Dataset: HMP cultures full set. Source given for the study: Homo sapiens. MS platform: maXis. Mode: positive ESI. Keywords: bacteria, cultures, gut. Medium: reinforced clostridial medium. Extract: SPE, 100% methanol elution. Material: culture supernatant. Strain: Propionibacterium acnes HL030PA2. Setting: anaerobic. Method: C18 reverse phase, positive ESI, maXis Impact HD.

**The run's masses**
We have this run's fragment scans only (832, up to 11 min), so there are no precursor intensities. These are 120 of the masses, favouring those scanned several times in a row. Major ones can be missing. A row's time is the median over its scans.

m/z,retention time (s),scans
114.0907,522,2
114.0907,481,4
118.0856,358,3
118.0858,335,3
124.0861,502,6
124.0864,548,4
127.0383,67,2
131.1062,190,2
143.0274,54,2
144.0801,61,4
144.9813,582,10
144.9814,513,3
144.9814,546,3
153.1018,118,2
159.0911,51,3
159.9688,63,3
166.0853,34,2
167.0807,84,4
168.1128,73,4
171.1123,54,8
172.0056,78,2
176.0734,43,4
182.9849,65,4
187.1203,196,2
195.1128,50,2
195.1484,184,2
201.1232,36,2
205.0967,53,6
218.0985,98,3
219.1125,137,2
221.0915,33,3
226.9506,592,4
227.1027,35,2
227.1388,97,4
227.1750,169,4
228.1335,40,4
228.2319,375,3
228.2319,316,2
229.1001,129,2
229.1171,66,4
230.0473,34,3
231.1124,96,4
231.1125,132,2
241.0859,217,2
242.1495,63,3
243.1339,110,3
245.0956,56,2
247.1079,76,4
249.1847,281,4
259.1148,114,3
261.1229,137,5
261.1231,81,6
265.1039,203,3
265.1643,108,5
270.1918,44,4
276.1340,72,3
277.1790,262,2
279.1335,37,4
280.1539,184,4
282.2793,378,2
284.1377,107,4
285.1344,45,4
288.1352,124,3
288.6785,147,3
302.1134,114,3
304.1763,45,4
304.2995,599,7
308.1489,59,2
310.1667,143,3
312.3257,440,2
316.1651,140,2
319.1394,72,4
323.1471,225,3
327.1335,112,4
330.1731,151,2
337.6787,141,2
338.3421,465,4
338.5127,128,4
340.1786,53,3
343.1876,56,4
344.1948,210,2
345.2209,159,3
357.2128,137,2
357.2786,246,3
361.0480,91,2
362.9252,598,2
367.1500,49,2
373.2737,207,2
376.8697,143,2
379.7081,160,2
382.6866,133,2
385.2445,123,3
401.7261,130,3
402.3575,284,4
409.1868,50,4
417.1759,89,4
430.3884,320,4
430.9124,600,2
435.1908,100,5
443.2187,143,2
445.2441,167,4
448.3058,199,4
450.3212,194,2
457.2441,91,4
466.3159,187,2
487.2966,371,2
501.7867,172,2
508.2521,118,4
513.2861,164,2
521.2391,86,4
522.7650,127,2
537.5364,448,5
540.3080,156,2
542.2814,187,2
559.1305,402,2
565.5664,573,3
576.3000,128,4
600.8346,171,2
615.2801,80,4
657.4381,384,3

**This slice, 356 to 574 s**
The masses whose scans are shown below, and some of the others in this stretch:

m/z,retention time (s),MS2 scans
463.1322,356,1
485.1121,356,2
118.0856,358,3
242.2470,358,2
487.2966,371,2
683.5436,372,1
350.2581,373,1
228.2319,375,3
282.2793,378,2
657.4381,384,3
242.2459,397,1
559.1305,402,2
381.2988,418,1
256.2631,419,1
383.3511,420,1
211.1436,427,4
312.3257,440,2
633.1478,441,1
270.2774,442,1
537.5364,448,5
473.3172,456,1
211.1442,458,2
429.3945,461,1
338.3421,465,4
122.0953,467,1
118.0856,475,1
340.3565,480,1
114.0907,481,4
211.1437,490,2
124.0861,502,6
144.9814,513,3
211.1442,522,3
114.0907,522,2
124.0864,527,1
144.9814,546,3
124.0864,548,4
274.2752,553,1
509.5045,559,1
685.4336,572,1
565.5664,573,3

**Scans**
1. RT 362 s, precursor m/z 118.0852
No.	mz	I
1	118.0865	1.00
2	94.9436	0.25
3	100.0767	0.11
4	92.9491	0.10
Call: Tentative composition C5H12NO2+. This scan alone may not settle the call.

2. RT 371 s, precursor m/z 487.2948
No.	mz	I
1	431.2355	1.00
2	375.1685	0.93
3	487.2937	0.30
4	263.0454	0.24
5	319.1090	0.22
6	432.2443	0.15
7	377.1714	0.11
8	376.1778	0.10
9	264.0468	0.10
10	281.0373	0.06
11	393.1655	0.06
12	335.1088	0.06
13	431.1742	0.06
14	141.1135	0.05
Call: Assigned ions: 431.2355 C25H36O4P+, 375.1685 C21H28O4P+, 319.1090 C17H20O4P+, 263.0454 C13H12O4P+. Tentatively CC(C)(C)c1cc2c(c(C(C)(C)C)c1)OP(=O)(O)Oc1c(cc(C(C)(C)C)cc1C(C)(C)C)C2 (C29H43O4P, [M+H]+). Estimated probability 0.53. Likely class: Organic phosphoric acids and derivatives.
Chance of each structure for C29H43O4P [M+H]+:
  CC(C)(C)c1cc2c(c(C(C)(C)C)c1)OP(=O)(O)Oc1c(cc(C(C)(C)C)cc1C(C)(C)C)C2 (0.53)
  COP1(=O)Oc2c(cc(C(C)(C)C)cc2C(C)(C)C)-c2cc(C(C)(C)C)cc(C(C)(C)C)c2O1 (0.03)
  CC(C)(C)c1cc(C(C)(C)C)c2cc1Cc1cc(c(C(C)(C)C)cc1C(C)(C)C)OP(=O)(O)O2 (0.03)
  something else (0.41)

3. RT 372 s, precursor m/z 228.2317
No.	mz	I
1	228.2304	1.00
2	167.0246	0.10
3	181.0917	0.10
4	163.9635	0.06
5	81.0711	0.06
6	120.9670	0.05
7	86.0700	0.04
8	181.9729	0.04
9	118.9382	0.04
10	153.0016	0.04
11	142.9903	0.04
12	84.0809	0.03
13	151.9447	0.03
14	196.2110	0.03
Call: Tentative composition C14H30NO+. This scan alone may not settle the call.

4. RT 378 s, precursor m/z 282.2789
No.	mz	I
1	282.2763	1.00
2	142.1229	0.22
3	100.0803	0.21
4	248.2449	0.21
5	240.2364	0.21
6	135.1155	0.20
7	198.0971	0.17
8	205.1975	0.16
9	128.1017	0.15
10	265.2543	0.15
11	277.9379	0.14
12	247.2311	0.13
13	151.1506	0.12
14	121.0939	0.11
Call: Ion formula C18H36NO+; adduct and structure open. Much of the strong signal is not assigned to this ion.

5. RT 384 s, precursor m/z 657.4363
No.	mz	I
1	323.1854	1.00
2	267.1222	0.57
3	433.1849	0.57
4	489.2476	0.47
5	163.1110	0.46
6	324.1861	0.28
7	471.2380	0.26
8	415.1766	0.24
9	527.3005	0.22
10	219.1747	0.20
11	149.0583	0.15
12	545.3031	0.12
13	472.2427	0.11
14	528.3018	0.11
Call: Tentatively CC(C)(C)c1cc(CCC(=O)OCC(CO)(CO)COC(=O)CCc2cc(C(C)(C)C)c(O)c(C(C)(C)C)c2)cc(C(C)(C)C)c1O (C39H60O8, [M+H]+). Estimated probability 0.62. Likely class: Benzene and substituted derivatives.
Chance of each structure for C39H60O8 [M+H]+:
  CC(C)(C)c1cc(CCC(=O)OCC(CO)(CO)COC(=O)CCc2cc(C(C)(C)C)c(O)c(C(C)(C)C)c2)cc(C(C)(C)C)c1O (0.62)
  CC(C)(C)c1cc(CCC(=O)OCC(C)(COC(=O)CCc2cc(C(C)(C)C)c(O)c(C(C)(C)C)c2)C(O)O)cc(C(C)(C)C)c1O (0.07)
  something else (0.31)

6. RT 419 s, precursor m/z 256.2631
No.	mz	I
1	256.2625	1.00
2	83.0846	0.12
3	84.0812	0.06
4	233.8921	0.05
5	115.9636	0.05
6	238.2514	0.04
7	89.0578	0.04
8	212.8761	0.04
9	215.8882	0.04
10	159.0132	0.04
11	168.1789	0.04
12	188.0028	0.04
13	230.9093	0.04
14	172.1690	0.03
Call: Precursor loses H2O to 238.2514. Peaks explained: 238.2514 C16H32N+, 172.1690 C10H22NO+, 84.0812 C5H10N+, 83.0846 C6H11+. C16H34NO+; most likely C16H33NO as [M+H]+. No structure assigned.

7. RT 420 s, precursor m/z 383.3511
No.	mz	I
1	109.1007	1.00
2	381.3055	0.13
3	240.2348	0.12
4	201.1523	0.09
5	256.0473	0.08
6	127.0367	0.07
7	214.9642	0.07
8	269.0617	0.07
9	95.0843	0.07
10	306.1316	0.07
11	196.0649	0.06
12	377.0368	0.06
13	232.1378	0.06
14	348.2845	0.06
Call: Fragment formulas: 109.1007 C8H13+, 95.0843 C7H11+. Tentative composition C24H47O3+. Estimated probability 0.90.

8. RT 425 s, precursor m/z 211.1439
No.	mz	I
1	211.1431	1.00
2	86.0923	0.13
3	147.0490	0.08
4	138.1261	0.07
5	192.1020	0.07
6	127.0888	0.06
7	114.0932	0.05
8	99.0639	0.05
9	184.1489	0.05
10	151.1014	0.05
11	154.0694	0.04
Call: Tentative composition C11H19N2O2+.

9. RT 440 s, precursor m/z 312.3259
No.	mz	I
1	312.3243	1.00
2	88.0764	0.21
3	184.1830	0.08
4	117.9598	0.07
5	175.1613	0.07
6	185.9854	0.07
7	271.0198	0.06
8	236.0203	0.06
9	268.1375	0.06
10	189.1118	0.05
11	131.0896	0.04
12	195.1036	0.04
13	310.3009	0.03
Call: Tentative composition C20H42NO+.

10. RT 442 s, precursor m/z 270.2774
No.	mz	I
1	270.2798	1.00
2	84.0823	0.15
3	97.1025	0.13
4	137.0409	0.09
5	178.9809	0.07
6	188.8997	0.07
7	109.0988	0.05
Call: Tentative composition C17H36NO+. This scan alone may not settle the call.

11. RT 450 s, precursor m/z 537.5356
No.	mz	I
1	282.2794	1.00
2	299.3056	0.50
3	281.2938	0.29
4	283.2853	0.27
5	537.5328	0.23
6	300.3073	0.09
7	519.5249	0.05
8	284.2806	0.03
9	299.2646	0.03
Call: Tentatively N-[2-(hexadecanoylamino)ethyl]hexadecanamide, CCCCCCCCCCCCCCCC(=O)NCCNC(=O)CCCCCCCCCCCCCCC or a related isomer (C34H68N2O2, [M+H]+). Estimated probability 0.67. Likely class: Fatty Acyls.

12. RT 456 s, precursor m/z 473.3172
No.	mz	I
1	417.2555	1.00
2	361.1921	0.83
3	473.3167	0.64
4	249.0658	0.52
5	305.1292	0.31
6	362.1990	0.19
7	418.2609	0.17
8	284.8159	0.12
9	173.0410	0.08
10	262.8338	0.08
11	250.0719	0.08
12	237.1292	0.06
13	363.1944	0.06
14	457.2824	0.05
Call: Precursor loses C4H8 to 417.2555. C29H46O3P+; most likely C29H45O3P as [M+H]+. No structure assigned. Estimated probability 0.90. Likely class: Benzene and substituted derivatives.
Chance of each structure for C29H45O3P [M+H]+:
  CC(C)(C)c1ccc(OP(C)(=O)Oc2ccc(C(C)(C)C)cc2C(C)(C)C)c(C(C)(C)C)c1 (0.25)
  bis(2,4-ditert-butylphenyl) methyl phosphite, COP(Oc1ccc(C(C)(C)C)cc1C(C)(C)C)Oc1ccc(C(C)(C)C)cc1C(C)(C)C (0.14)
  Cc1cc(C(C)(C)C)c(OP(O)Oc2ccc(C(C)(C)C)cc2C(C)(C)C)c(C(C)(C)C)c1 (0.11)
  something else (0.50)

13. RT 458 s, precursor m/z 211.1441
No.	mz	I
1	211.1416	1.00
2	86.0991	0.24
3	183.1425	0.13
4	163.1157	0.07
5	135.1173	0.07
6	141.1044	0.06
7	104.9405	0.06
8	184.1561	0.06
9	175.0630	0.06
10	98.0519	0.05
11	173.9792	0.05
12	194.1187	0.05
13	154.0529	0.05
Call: C11H19N2O2+; most likely C11H18N2O2 as [M+H]+. No structure assigned.

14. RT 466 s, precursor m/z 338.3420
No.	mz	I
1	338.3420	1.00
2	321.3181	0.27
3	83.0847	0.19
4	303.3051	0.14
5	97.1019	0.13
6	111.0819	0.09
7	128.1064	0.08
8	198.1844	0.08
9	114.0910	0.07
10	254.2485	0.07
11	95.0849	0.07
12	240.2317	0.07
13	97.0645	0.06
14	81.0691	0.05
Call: Precursor loses H2O + NH3 to 303.3051. Ion formula C22H44NO+; adduct and structure open. Estimated probability 1.00. Likely class: Fatty Acyls.

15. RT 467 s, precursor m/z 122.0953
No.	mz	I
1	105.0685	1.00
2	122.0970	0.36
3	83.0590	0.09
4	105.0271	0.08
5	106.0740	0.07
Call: Precursor loses NH3 to 105.0685. Tentative composition C8H12N+. This scan alone may not settle the call. Estimated probability 0.85.

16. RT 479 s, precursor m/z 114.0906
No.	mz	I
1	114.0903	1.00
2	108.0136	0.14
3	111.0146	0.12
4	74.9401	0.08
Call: Tentative composition C6H12NO+. This scan alone may not settle the call.

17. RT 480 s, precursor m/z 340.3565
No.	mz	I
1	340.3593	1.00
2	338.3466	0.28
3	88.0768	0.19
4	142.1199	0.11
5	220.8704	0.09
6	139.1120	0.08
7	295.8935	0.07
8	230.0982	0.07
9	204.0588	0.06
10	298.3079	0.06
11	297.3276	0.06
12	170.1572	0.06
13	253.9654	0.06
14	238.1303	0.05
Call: Precursor loses C3H6 to 298.3079. Tentative composition C22H46NO+. This scan alone may not settle the call.

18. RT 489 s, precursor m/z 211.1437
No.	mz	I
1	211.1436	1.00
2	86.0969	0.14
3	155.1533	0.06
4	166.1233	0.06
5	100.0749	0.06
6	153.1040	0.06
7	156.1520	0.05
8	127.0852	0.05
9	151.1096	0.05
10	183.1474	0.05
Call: Precursor loses CO to 183.1474. Likely Cyclo(proline-leucine), CC(C)CC1NC(=O)C2CCCN2C1=O or a close isomer (C11H18N2O2, [M+H]+). Estimated probability 0.78. Likely class: Carboxylic acids and derivatives.

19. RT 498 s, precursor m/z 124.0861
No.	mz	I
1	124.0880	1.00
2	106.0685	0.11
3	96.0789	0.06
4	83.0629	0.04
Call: Tentative composition C6H10N3+. This scan alone may not settle the call.

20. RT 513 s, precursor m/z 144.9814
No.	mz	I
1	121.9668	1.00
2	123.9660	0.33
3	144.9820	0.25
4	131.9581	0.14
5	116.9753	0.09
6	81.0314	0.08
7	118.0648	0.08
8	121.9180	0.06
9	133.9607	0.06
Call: Reads as inorganic or metal-containing ion. Estimated probability 0.80.

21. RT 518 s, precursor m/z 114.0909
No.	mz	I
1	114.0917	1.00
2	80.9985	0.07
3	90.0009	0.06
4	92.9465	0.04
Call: Ion formula C6H12NO+; adduct and structure open.

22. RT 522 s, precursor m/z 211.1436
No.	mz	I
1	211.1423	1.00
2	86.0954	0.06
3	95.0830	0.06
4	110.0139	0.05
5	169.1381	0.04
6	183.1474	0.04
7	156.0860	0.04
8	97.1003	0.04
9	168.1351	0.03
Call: Precursor loses CO to 183.1474. Tentative composition C11H19N2O2+.

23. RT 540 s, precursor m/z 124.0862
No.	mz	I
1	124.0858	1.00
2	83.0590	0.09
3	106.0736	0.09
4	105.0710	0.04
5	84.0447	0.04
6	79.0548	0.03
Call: Tentative composition C6H10N3+.

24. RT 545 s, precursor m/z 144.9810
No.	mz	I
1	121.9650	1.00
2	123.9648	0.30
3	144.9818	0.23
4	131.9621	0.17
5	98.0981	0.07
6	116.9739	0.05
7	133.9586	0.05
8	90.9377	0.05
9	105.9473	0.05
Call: Reads as inorganic or metal-containing ion. Estimated probability 0.80.

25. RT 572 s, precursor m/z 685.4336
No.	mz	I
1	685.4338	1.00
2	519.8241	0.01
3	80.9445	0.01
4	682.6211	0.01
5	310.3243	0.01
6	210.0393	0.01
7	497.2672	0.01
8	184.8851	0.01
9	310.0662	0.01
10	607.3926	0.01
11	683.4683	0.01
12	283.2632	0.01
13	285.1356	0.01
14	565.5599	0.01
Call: Tentative composition C42H63NaO4P+. This scan alone may not settle the call.

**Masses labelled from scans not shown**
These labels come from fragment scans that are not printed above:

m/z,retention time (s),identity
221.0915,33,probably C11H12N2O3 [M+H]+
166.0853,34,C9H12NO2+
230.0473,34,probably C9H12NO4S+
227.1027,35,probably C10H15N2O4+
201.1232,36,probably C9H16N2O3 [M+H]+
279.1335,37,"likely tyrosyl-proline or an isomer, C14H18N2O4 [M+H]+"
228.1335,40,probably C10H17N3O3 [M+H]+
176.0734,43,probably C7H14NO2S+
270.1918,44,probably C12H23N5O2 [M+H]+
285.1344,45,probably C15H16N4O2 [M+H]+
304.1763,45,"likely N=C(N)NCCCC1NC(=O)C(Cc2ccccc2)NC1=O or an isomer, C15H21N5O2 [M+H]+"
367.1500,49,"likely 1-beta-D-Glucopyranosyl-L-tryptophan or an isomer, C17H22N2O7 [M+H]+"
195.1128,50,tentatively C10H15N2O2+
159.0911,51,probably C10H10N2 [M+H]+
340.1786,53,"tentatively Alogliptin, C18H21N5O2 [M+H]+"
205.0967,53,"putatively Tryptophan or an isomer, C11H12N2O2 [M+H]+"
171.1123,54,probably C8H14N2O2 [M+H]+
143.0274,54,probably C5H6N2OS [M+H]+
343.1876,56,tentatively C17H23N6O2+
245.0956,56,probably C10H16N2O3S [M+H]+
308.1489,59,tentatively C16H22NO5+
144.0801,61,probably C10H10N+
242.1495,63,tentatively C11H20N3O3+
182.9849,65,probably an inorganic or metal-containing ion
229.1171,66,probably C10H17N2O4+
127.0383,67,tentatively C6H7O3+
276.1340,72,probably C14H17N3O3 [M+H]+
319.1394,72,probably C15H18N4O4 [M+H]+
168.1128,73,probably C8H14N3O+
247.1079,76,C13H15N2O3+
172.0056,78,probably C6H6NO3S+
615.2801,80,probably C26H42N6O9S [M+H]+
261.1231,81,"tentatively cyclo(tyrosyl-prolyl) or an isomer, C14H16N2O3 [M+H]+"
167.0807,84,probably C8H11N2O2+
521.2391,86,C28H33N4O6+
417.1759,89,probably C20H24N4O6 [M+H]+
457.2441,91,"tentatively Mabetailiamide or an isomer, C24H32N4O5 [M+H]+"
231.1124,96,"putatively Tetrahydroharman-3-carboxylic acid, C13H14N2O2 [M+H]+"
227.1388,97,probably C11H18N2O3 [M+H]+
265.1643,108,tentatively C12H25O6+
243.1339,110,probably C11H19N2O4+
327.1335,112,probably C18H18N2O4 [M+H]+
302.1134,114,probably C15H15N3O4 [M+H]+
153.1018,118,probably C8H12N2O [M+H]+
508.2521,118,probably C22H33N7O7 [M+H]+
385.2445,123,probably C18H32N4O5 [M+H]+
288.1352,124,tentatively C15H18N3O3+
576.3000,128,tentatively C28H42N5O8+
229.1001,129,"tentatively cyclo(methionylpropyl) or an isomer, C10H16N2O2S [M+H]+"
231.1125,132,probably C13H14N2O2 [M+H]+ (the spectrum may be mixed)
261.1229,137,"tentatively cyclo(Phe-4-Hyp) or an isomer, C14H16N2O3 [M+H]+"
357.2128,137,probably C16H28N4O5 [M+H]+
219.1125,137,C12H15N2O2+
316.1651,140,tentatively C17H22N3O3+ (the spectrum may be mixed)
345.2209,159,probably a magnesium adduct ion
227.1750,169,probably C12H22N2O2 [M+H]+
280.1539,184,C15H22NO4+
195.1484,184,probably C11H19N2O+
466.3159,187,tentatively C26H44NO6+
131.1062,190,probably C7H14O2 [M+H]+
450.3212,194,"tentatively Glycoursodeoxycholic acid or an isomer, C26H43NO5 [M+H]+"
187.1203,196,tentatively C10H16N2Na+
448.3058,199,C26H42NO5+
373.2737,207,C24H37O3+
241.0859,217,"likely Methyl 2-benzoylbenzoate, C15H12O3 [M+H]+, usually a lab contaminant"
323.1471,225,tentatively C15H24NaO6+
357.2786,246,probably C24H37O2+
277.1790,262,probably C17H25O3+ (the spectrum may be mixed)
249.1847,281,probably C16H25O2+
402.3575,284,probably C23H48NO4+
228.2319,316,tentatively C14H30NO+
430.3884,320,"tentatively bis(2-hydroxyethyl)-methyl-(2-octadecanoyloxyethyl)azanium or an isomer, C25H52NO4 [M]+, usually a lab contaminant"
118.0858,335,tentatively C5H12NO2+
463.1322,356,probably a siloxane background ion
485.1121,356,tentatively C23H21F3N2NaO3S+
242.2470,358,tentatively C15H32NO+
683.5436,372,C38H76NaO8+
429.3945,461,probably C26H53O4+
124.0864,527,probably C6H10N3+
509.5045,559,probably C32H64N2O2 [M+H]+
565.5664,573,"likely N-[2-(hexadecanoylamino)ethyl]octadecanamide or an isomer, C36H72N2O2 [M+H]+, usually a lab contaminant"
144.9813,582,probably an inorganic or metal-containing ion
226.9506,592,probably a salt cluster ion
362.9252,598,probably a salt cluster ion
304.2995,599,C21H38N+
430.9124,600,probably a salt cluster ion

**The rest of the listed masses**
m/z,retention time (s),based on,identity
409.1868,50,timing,probably [2M+H]+ of the molecule that gives 205.0967 (putatively Tryptophan or an isomer)
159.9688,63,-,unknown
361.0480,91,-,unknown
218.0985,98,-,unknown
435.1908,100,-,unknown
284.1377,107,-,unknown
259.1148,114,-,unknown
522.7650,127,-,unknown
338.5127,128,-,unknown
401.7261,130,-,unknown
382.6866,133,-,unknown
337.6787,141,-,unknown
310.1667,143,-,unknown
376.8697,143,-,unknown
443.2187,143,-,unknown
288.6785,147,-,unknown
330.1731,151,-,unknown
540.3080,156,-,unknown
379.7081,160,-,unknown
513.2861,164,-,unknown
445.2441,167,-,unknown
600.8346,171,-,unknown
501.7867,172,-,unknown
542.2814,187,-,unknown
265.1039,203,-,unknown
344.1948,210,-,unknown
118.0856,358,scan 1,tentatively C5H12NO2+
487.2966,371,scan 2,"tentatively CC(C)(C)c1cc2c(c(C(C)(C)C)c1)OP(=O)(O)Oc1c(cc(C(C)(C)C)cc1C(C)(C)C)C2, C29H43O4P [M+H]+, usually a lab contaminant"
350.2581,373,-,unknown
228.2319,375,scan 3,tentatively C14H30NO+
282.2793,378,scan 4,probably C18H36NO+ (the spectrum may be mixed)
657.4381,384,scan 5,"tentatively CC(C)(C)c1cc(CCC(=O)OCC(CO)(CO)COC(=O)CCc2cc(C(C)(C)C)c(O)c(C(C)(C)C)c2)cc(C(C)(C)C)c1O, C39H60O8 [M+H]+, usually a lab contaminant"
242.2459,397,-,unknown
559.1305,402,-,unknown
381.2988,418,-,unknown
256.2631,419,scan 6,probably C16H33NO [M+H]+
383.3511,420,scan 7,tentatively C24H47O3+
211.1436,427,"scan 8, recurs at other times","tentatively C11H19N2O2+ (perhaps background, or a peak's tail)"
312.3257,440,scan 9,tentatively C20H42NO+
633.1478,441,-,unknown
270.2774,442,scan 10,tentatively C17H36NO+
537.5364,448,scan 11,"tentatively N-[2-(hexadecanoylamino)ethyl]hexadecanamide or an isomer, C34H68N2O2 [M+H]+, usually a lab contaminant"
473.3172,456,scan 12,probably C29H45O3P [M+H]+
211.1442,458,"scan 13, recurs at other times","probably C11H18N2O2 [M+H]+ (perhaps background, or a peak's tail)"
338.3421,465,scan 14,C22H44NO+
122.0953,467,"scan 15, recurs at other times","tentatively C8H12N+ (perhaps background, or a peak's tail)"
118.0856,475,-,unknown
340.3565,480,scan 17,tentatively C22H46NO+
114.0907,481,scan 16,tentatively C6H12NO+
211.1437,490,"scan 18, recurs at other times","likely Cyclo(proline-leucine) or an isomer, C11H18N2O2 [M+H]+ (perhaps background, or a peak's tail)"
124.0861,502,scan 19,tentatively C6H10N3+
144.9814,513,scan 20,probably an inorganic or metal-containing ion
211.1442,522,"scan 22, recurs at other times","tentatively C11H19N2O2+ (perhaps background, or a peak's tail)"
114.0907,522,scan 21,probably C6H12NO+
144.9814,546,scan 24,probably an inorganic or metal-containing ion
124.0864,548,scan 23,tentatively C6H10N3+
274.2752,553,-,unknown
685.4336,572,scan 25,tentatively C42H63NaO4P+

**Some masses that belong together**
- At 53 s, 2 masses probably come from one molecule, putatively Tryptophan or an isomer (C11H12N2O2): 205.0967 [M+H]+ and 409.1868 [2M+H]+.